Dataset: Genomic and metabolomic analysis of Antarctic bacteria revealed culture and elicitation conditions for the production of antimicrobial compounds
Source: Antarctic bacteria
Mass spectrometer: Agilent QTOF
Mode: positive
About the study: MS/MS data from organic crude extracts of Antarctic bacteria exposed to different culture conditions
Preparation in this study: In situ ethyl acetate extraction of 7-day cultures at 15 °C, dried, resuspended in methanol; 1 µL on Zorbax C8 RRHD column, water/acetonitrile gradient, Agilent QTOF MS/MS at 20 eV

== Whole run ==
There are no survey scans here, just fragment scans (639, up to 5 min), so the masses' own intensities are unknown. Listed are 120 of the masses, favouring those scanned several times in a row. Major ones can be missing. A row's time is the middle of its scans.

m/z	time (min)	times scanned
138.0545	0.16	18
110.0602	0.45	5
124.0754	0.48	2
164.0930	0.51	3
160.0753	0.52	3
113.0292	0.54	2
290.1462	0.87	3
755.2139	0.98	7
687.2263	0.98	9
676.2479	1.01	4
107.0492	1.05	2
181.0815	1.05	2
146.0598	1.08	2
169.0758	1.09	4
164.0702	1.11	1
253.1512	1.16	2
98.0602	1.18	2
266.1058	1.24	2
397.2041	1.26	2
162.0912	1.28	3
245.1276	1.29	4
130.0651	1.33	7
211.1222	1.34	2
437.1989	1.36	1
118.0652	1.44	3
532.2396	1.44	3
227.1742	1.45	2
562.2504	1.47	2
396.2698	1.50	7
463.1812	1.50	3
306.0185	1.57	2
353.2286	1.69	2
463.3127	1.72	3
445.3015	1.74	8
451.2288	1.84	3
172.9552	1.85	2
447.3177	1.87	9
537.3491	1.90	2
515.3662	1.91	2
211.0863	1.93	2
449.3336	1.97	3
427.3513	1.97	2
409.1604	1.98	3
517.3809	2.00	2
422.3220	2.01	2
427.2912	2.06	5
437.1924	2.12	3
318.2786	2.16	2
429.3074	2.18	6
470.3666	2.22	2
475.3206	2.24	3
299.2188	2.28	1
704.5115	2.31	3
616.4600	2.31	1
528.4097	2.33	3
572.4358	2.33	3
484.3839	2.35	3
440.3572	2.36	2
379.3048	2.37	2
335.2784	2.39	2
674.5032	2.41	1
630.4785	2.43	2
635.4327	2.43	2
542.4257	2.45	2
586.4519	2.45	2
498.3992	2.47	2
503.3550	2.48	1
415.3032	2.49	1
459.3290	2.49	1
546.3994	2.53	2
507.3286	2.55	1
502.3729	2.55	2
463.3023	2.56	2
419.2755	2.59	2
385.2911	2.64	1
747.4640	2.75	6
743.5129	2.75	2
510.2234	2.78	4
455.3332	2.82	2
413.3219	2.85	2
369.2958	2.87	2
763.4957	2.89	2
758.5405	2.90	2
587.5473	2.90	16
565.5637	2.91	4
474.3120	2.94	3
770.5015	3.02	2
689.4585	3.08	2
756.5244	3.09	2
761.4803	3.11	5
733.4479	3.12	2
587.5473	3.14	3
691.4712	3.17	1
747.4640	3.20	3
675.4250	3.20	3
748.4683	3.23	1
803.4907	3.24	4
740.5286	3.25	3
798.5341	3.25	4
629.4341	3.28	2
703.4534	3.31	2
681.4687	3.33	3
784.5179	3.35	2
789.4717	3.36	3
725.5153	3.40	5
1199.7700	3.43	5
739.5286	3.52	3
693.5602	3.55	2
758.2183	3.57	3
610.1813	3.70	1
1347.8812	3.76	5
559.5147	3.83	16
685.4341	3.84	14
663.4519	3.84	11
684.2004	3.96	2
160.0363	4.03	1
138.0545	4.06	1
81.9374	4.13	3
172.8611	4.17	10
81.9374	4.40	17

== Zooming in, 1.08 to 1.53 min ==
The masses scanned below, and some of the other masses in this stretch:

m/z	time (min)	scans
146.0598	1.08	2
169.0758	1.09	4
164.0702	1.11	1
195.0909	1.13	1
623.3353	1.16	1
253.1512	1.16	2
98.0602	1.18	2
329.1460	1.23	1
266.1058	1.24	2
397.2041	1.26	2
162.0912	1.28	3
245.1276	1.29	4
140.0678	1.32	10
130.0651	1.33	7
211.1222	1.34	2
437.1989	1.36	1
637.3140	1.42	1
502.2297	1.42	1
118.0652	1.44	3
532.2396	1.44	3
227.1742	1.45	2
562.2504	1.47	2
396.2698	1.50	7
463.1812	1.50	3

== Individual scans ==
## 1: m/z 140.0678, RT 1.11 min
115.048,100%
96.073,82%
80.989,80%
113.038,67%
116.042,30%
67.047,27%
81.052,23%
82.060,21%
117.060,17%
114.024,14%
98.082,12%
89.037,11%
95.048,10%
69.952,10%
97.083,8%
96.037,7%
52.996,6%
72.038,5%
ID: Mass differences fit CH3NO to 95.048. Tentative composition C5H11NNaO2+. A better scan would help confirm this. Much of the strong signal is not assigned to this ion.

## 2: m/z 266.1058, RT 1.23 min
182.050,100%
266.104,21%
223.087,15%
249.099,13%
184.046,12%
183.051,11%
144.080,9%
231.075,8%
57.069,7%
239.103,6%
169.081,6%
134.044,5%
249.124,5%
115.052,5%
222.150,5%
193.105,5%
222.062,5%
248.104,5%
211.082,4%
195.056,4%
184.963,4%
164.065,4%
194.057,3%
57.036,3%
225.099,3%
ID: [M+H]+ of C11H15N5OS, probably CSc1nc(NCC=C(C)CO)c2[nH]cnc2n1. A better scan would help confirm this.
Chance of each structure for C11H15N5OS [M+H]+: CSc1nc(NCC=C(C)CO)c2[nH]cnc2n1 (0.75) | none of these (0.25)

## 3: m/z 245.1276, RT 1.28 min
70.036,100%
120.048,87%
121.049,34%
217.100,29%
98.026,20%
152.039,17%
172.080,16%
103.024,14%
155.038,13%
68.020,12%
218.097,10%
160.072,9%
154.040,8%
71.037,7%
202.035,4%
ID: Tentative composition C14H17N2O2+. A better scan would help confirm this.

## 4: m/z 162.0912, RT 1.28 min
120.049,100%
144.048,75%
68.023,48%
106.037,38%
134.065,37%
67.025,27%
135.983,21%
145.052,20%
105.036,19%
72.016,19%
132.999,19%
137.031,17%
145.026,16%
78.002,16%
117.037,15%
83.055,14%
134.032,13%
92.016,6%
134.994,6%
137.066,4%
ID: Tentative composition C10H12NO+. A better scan would help confirm this.

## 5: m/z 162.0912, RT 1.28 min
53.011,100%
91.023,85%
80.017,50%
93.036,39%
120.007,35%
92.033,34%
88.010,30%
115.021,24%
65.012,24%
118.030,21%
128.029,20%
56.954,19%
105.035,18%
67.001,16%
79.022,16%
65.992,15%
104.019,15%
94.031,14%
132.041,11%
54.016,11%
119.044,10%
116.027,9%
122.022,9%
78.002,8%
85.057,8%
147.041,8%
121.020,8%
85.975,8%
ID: Tentative composition C10H12NO+. A better scan would help confirm this. Much of the strong signal is not assigned to this ion.

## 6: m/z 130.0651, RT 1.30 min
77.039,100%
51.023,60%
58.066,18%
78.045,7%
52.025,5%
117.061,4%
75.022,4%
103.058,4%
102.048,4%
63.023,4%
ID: Ion formula C9H8N+; adduct and structure open.

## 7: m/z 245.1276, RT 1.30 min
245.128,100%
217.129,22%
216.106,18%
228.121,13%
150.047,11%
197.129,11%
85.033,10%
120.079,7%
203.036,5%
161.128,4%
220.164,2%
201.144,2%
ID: C14H17N2O2+; most likely C14H16N2O2 as [M+H]+. No structure assigned.

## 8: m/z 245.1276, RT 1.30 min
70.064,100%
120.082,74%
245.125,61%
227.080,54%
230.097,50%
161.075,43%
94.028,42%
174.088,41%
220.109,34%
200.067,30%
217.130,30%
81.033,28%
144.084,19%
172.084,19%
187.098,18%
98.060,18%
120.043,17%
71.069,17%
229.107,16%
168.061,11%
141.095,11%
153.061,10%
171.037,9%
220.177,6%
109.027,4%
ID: [M+H]+ of C14H16N2O2; a weak lead is cyclo(L-Phe-D-Pro), O=C1NC(Cc2ccccc2)C(=O)N2CCCC12 or something close to it. Much of the strong signal is not assigned to this ion.

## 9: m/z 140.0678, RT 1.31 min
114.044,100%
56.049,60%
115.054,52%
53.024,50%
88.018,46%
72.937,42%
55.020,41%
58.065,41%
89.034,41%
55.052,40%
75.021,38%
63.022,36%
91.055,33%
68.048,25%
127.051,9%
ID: Ion formula C5H11NNaO2+; adduct and structure open. A better scan would help confirm this. Much of the strong signal is not assigned to this ion.

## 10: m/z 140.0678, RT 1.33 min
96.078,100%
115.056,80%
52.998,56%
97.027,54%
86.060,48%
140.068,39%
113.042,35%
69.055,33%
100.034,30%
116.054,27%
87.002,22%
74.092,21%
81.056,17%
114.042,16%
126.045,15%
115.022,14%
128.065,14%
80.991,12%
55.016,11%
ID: Mass differences fit CO2 to 96.078. Tentative composition C5H11NNaO2+. A better scan would help confirm this.

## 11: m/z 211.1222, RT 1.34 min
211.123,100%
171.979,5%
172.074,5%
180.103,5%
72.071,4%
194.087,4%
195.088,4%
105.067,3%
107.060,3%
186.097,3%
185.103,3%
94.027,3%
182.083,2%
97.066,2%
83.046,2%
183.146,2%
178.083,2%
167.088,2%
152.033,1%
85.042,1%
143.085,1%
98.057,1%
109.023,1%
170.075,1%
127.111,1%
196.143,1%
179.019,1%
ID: Tentative composition C14H15N2+. A better scan would help confirm this.

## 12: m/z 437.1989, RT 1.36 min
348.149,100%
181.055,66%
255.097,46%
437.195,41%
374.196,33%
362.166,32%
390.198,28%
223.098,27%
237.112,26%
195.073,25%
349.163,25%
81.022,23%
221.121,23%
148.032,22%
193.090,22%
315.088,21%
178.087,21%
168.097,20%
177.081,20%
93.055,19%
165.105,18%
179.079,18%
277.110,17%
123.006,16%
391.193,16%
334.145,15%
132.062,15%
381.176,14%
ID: Mass differences fit CH2O2 to 391.193. Tentative composition C19H33O11+. This ion alone may not settle the call. Much of the strong signal is not assigned to this ion.

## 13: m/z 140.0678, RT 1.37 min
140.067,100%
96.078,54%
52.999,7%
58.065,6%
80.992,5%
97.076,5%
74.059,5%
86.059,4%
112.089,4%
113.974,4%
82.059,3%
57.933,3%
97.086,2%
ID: Mass differences fit CO2 to 96.078. Fragments: 96.078 C4H11NNa+, 58.065 C3H8N+, 52.999 CH2NaO+. C5H11NNaO2+; most likely C5H11NO2 as [M+Na]+. No structure assigned.

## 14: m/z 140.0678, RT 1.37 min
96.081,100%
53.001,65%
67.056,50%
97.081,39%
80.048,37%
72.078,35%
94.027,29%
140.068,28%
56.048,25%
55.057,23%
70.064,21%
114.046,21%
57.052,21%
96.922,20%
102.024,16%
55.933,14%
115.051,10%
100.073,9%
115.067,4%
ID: Mass differences fit C2H6O to 94.027, C2H4O2 to 80.048. Tentative composition C5H11NNaO2+. A better scan would help confirm this.

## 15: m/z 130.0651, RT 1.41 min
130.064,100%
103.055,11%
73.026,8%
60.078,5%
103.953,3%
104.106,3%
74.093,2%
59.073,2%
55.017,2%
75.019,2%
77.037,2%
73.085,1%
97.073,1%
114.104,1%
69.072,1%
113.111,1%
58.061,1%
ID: Mass differences fit HCN to 103.055. Ion formula C9H8N+; adduct and structure open. A better scan would help confirm this.

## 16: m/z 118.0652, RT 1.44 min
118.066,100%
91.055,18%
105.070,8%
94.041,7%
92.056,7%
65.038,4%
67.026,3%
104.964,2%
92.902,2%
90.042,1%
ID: Mass differences fit HCN to 91.055. Ion formula C8H8N+; adduct and structure open.

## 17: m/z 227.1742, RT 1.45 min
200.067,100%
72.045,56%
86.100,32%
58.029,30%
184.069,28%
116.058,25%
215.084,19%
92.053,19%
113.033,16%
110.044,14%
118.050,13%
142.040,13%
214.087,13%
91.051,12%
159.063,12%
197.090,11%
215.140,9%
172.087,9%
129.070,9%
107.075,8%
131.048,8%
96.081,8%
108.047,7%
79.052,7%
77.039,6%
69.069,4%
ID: Tentative composition C12H23N2O2+. A better scan would help confirm this. Much of the strong signal is not assigned to this ion.

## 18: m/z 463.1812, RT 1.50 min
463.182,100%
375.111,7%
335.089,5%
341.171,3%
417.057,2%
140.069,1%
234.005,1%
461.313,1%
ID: Ranked ion formulas (unconfirmed): C21H27N4O8+ 0.09.

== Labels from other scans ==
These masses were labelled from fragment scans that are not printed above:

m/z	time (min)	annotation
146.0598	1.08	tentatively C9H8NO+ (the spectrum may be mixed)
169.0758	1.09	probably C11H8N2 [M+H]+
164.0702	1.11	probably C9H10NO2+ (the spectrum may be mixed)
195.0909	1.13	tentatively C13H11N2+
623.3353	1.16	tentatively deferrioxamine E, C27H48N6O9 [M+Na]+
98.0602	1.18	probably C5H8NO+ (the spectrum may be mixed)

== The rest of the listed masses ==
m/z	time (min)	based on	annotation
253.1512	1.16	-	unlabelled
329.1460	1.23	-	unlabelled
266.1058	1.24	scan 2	likely CSc1nc(NCC=C(C)CO)c2[nH]cnc2n1, C11H15N5OS [M+H]+
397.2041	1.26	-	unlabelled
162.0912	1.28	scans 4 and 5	tentatively C10H12NO+
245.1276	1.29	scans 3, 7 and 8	tentatively cyclo(L-Phe-D-Pro) or an isomer, C14H16N2O2 [M+H]+ (the spectrum may be mixed)
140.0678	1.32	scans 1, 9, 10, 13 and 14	probably C5H11NO2 [M+Na]+
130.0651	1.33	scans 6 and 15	C9H8N+
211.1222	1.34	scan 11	tentatively C14H15N2+
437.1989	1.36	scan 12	tentatively C19H33O11+ (the spectrum may be mixed)
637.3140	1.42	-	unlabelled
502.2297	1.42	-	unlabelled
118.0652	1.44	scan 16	probably C8H8N+
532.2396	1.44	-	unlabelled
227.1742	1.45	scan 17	tentatively C12H23N2O2+ (the spectrum may be mixed)
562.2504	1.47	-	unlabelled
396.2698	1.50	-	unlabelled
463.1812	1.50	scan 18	unlabelled